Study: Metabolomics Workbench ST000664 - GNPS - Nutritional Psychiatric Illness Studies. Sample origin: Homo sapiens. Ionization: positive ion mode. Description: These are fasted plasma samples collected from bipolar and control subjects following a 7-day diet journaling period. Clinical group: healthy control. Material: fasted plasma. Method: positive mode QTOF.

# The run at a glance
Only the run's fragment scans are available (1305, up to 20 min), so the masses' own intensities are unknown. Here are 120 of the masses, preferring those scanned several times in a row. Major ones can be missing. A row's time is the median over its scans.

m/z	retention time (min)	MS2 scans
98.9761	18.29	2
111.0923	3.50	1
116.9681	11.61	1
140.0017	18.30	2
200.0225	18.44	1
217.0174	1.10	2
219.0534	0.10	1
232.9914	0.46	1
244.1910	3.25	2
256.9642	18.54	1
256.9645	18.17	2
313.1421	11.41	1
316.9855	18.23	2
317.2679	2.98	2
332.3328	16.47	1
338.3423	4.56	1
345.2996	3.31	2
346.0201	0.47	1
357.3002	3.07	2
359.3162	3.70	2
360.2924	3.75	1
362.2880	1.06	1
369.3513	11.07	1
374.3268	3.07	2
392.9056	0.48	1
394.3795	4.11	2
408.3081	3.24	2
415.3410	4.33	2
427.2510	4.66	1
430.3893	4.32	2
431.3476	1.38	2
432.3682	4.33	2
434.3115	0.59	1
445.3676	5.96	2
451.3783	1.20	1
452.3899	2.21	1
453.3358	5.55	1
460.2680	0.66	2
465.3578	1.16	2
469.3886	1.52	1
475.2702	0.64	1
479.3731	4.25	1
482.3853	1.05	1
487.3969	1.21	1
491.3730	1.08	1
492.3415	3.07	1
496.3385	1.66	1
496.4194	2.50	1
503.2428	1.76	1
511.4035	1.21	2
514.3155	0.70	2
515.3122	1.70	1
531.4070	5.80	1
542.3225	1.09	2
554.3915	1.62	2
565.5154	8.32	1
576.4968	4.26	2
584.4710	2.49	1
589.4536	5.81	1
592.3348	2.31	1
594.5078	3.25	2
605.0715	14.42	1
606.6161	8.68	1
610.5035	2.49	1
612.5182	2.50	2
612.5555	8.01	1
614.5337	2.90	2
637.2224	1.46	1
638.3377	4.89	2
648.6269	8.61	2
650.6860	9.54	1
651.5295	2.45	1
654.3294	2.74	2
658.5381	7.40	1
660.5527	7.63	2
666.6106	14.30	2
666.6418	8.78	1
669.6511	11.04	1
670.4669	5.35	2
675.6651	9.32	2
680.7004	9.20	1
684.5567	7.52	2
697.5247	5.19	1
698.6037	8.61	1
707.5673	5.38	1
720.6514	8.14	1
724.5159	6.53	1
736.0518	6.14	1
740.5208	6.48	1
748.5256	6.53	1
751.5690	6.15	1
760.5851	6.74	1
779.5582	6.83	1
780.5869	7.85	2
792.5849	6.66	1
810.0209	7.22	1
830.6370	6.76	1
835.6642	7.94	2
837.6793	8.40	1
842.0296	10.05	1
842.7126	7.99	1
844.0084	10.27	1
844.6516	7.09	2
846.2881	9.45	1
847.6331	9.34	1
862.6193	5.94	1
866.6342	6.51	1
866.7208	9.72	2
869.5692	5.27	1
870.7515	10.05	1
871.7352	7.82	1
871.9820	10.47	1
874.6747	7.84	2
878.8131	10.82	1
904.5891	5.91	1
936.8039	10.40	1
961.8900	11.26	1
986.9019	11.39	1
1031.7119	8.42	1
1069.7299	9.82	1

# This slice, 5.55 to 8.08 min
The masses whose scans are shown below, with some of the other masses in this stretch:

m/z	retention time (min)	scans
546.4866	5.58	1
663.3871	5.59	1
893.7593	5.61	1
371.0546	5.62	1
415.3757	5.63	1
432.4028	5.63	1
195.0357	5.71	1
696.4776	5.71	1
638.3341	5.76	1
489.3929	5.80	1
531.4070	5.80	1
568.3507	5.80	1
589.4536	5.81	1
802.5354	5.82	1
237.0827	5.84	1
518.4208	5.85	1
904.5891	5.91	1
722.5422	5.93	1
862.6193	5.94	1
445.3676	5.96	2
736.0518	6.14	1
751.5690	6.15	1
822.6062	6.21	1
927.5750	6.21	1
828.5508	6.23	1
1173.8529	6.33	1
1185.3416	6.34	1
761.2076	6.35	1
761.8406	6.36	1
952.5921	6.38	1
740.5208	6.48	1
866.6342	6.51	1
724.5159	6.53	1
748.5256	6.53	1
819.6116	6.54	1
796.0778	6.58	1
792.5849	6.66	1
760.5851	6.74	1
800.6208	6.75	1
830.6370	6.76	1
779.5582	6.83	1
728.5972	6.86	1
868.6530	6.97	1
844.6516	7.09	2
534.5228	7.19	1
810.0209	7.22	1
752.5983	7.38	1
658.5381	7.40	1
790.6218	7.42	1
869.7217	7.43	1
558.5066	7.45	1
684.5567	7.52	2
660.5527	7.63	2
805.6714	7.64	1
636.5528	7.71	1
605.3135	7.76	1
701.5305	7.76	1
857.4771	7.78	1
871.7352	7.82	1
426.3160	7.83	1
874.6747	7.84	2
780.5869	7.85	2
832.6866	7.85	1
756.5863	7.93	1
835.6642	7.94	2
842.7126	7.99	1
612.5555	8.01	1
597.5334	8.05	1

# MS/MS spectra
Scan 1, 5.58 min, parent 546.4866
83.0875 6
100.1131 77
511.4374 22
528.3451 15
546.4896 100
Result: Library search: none. Formula candidates: C35H64NO3+ 0.52. If right, neutral C35H63NO3, [M+H]+. Low-mass fragments fit 100.1131 C6H14N+.

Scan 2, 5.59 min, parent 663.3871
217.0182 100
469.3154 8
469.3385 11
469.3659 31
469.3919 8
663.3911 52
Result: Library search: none. Formula candidates: C31H60NaO13+ 0.16.

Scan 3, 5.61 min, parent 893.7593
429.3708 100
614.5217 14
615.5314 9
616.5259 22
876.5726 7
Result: Best ion formula, uncertain: C58H101O6+.
Fragment ions:
616.5259 = C43H68O2+•
615.5314 = C40H71O4+
429.3708 = C29H49O2+

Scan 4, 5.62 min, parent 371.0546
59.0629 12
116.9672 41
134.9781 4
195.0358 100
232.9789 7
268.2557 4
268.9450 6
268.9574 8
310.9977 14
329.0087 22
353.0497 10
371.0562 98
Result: Likely metal adduct ion.

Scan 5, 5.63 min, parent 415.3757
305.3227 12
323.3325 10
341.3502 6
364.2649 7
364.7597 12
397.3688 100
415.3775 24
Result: Best ion formula, uncertain: C25H51O4+. Another ion of the same compound would help confirm this.
Fragment ions:
415.3775 = C25H51O4+ precursor
397.3688 = C25H49O3+
323.3325 = C22H43O+
305.3227 = C22H41+

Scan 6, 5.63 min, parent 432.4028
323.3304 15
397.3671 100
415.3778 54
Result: A weak lead: MG 22:0, C25H50O4, [M+NH4]+.
Fragment ions:
415.3778 = C25H51O4+
397.3671 = C25H49O3+
323.3304 = C22H43O+

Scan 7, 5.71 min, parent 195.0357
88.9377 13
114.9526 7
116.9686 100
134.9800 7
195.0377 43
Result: Likely inorganic or metal-containing ion.

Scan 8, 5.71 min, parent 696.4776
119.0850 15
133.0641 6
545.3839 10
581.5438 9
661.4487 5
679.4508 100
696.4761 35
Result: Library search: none. Formula candidates: C37H66N3O9+ 0.51; C40H67NNaO7+ 0.21. If right, neutral C37H62N2O9, [M+NH4]+. Assuming C37H66N3O9+: fragments: 679.4508 C37H63N2O9+, 133.0641 C9H9O+, 119.0850 C9H11+. Mass differences fit NH3 to 679.4508.

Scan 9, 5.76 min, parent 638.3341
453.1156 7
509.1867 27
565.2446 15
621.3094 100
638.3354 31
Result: Best ion formula, uncertain: C33H54NO7P2+.
Fragment ions:
638.3354 = C33H54NO7P2+ precursor
621.3094 = C33H51O7P2+
509.1867 = C25H35O7P2+
Ranked candidates for C33H50O7P2 [M+NH4]+:
CC(C)(C)c1ccc(OP2OCC3(CO2)COP(=O)(Oc2ccc(C(C)(C)C)cc2C(C)(C)C)OC3)c(C(C)(C)C)c1, p=39%
something else, p=61%

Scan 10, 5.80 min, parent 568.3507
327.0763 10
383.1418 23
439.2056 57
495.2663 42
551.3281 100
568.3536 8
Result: Likely formula C34H47O4P ([M+NH4]+, ion C34H51NO4P+).
Fragment ions:
568.3536 = C34H51NO4P+ precursor
551.3281 = C34H48O4P+
495.2663 = C30H40O4P+
439.2056 = C26H32O4P+
383.1418 = C22H24O4P+
327.0763 = C18H16O4P+
Ranked candidates for C34H47O4P [M+NH4]+:
bis(2,4-ditert-butylphenyl) phenyl phosphate, CC(C)(C)c1ccc(OP(=O)(Oc2ccccc2)Oc2ccc(C(C)(C)C)cc2C(C)(C)C)c(C(C)(C)C)c1, p=22%
CC(C)(C)c1ccc(OP(=O)(Oc2ccc(C(C)(C)C)cc2)Oc2ccc(C(C)(C)C)cc2C(C)(C)C)cc1 (in silico), p=12%
something else, p=66%

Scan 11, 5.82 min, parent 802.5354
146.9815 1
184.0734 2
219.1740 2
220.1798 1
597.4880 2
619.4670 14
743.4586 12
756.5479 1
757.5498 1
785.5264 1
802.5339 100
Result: Probably PC 36:5, C44H78NO8P, as [M+Na]+.
Fragment ions:
802.5339 = C44H78NNaO8P+ precursor
743.4586 = C41H69NaO8P+
219.1740 = C15H23O+
146.9815 = C2H5NaO4P+

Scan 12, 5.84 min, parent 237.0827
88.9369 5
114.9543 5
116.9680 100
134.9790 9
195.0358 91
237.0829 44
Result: Likely inorganic or metal-containing ion.

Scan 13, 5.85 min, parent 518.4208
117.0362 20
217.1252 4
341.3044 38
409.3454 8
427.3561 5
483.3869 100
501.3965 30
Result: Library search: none. Formula candidates: C32H56NO4+ 0.66; C29H60NO4S+ 0.34. If right, neutral C32H52O4, [M+NH4]+. Assuming C32H56NO4+: peaks explained: 501.3965 C32H53O4+, 483.3869 C32H51O3+, 427.3561 C29H47O2+, 409.3454 C29H45O+, 341.3044 C21H41O3+. Mass differences fit NH3 to 501.3965, H2O + NH3 to 483.3869.

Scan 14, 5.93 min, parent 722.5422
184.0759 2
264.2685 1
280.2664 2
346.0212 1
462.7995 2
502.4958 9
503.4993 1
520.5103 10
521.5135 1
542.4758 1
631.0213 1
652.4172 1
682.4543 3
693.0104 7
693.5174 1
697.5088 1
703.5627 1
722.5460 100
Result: Best ion formula, uncertain: C40H78NNaO6P+. Another ion of the same compound would help confirm this.
Fragment ions:
722.5460 = C40H78NNaO6P+ precursor
693.5174 = C39H75NaO6P+
264.2685 = C18H34N+
184.0759 = C12H10NO+

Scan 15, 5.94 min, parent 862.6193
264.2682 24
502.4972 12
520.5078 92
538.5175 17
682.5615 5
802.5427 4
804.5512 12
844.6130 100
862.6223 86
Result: A weak lead: Hex2Cer 34:1;O2, C46H87NO13, [M+H]+.
Fragment ions:
862.6223 = C46H88NO13+ precursor
844.6130 = C46H86NO12+
804.5512 = C42H78NO13+
682.5615 = C40H76NO7+
538.5175 = C34H68NO3+
520.5078 = C34H66NO2+
502.4972 = C34H64NO+
264.2682 = C18H34N+

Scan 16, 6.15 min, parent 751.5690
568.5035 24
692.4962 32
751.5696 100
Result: Probably SM 36:2;O2, C41H81N2O6P, as [M+Na]+.
Fragment ions:
751.5696 = C41H81N2NaO6P+ precursor
692.4962 = C38H72NNaO6P+

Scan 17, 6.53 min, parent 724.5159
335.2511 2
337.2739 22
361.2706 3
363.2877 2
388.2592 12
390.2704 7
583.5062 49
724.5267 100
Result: Best ion formula, uncertain: C41H73NO7P+. The selected precursor is its M+2 isotope peak.

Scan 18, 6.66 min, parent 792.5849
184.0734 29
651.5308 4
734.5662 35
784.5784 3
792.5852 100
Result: Level 3: PC O-38:6 | C46H82NO7P | [M+H]+. Sum composition; the individual chains are not resolved.
Fragment ions:
792.5852 = C46H83NO7P+ precursor
734.5662 = C44H79O6P+•
184.0734 = C5H15NO4P+

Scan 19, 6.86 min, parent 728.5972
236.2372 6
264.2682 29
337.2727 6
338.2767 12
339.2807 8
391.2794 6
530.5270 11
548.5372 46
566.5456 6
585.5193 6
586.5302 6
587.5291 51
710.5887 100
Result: Composition C42H82NO8+; not identified further.
Fragment ions:
587.5291 = C35H71O6+
548.5372 = C36H70NO2+
530.5270 = C36H68NO+
337.2727 = C21H37O3+
264.2682 = C18H34N+
236.2372 = C16H30N+

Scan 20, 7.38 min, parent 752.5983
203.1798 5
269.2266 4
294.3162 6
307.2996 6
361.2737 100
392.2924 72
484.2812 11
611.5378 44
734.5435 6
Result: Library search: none. Formula candidates: C44H82NO8+ 0.33; C42H83NNaO8+ 0.11.

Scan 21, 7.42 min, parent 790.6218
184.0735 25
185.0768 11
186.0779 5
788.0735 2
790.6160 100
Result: Probably PC 36:1, C44H86NO8P, as [M+H]+. The selected precursor is its M+2 isotope peak.

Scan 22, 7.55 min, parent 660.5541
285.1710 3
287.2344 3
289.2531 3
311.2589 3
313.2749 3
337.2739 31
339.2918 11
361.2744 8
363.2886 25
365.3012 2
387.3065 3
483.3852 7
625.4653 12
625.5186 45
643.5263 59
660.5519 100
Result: Fragments are those of a diacylglycerol. Mass fits DG 38:5, C41H70O5, as [M+NH4]+.
Fragment ions:
660.5519 = C41H74NO5+ precursor
643.5263 = C41H71O5+
625.5186 = C41H69O4+
363.2886 = C23H39O3+
361.2744 = C23H37O3+
337.2739 = C21H37O3+
313.2749 = C19H37O3+
311.2589 = C19H35O3+
289.2531 = C20H33O+
285.1710 = C15H25O5+

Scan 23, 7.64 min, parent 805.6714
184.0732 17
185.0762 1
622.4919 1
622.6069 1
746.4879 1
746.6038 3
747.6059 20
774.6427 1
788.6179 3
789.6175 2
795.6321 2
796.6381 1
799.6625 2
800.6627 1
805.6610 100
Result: Best ion formula, uncertain: C45H94N2O7P+.
Fragment ions:
774.6427 = C44H89NO7P+
747.6059 = C41H84N2O7P+
746.6038 = C42H85NO7P+
184.0732 = C5H15NO4P+

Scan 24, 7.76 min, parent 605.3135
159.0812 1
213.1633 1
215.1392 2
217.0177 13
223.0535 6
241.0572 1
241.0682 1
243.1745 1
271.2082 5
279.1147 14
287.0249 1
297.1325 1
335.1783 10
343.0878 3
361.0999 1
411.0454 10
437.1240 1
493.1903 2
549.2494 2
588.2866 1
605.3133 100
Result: Likely Bis (2,4-di-tert-butylphenyl) pentaerythritol diphosphite, CC(C)(C)c1ccc(OP2OCC3(CO2)COP(Oc2ccc(C(C)(C)C)cc2C(C)(C)C)OC3)c(C(C)(C)C)c1 or a close isomer (C33H50O6P2, [M+H]+). Likely class: Benzene and substituted derivatives.
Fragment ions:
605.3133 = C33H51O6P2+ precursor
493.1903 = C25H35O6P2+
343.0878 = C15H21O5P2+
335.1783 = C19H28O3P+
279.1147 = C15H20O3P+
243.1745 = C17H23O+
217.0177 = C8H11O3P2+
213.1633 = C16H21+
159.0812 = C11H11O+
Ranked candidates for C33H50O6P2 [M+H]+:
Bis (2,4-di-tert-butylphenyl) pentaerythritol diphosphite, CC(C)(C)c1ccc(OP2OCC3(CO2)COP(Oc2ccc(C(C)(C)C)cc2C(C)(C)C)OC3)c(C(C)(C)C)c1, p=43%
CC(C)Cc1ccc(OP2OCC3(COP(Oc4ccc(C(C)(C)C)cc4CC(C)C)OC3)CO2)c(C(C)(C)C)c1, p=5%
CC(C)(C)c1cccc(C(C)(C)C)c1OP1OCC2(CO1)COP(Oc1c(C(C)(C)C)cccc1C(C)(C)C)OC2, p=5%
CC(C)Cc1ccc(OP2COC3(CO2)COP(Oc2ccc(C(C)(C)C)cc2CC(C)C)OC3)c(C(C)(C)C)c1, p=4%
something else, p=43%

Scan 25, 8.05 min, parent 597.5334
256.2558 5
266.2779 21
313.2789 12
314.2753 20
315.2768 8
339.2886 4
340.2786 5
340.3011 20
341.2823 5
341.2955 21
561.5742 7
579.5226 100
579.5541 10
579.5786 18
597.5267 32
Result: Best ion formula, uncertain: C37H71O5+. The selected precursor is its M+2 isotope peak.

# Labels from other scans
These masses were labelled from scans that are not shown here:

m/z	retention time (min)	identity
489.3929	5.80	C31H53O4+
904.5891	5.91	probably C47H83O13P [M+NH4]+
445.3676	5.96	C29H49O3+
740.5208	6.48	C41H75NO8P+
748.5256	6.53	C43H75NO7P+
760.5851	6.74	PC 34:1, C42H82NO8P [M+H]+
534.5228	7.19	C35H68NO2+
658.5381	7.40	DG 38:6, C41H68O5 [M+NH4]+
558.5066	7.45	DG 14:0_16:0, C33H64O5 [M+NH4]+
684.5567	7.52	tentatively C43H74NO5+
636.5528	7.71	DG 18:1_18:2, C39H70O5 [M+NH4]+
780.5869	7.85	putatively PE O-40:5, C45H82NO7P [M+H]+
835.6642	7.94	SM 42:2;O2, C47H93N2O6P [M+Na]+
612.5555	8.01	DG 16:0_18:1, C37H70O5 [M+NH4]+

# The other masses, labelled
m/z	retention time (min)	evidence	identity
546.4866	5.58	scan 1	unknown
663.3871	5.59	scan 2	unknown
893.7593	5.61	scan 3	tentatively C58H101O6+
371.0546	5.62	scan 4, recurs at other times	probably a metal adduct ion (perhaps background, or a peak's tail)
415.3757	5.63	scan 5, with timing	probably [M+H]+ of the molecule that gives 432.4028 (tentatively MG 22:0)
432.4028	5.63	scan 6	tentatively MG 22:0, C25H50O4 [M+NH4]+
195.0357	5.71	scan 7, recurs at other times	probably an inorganic or metal-containing ion (perhaps background, or a peak's tail)
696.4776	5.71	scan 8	unknown
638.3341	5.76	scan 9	tentatively C33H54NO7P2+
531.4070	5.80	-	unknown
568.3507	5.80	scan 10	probably C34H47O4P [M+NH4]+
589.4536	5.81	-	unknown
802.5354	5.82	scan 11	likely PC 36:5, C44H78NO8P [M+Na]+
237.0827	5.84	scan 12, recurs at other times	probably an inorganic or metal-containing ion (perhaps background, or a peak's tail)
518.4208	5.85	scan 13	unknown
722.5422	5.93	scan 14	tentatively C40H78NNaO6P+
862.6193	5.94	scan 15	tentatively Hex2Cer 34:1;O2, C46H87NO13 [M+H]+
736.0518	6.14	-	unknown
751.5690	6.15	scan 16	likely SM 36:2;O2, C41H81N2O6P [M+Na]+
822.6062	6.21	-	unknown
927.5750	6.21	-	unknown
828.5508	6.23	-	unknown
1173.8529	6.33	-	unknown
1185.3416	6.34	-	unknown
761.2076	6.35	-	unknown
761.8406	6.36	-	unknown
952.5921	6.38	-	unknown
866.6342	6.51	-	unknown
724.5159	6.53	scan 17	perhaps an isotope peak of C41H73NO7P+
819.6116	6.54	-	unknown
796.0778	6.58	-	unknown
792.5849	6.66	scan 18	PC O-38:6, C46H82NO7P [M+H]+
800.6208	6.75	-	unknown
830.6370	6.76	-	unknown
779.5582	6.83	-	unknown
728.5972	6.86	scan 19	C42H82NO8+
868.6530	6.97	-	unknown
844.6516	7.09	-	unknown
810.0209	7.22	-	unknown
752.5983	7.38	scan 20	unknown
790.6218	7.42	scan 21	perhaps an isotope peak of C44H87NO8P+
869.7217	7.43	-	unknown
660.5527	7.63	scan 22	DG 38:5, C41H70O5 [M+NH4]+
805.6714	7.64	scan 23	tentatively C45H94N2O7P+
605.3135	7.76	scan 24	likely Bis (2,4-di-tert-butylphenyl) pentaerythritol diphosphite or an isomer, C33H50O6P2 [M+H]+, usually a lab contaminant
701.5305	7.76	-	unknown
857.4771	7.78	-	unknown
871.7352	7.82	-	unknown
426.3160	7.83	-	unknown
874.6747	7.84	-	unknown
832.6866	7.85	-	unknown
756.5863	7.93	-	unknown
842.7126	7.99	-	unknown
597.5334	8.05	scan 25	perhaps an isotope peak of C37H71O5+

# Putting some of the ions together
- At 5.63 min, 2 masses probably come from one molecule, tentatively MG 22:0 (C25H50O4): 432.4028 [M+NH4]+ and 415.3757 [M+H]+.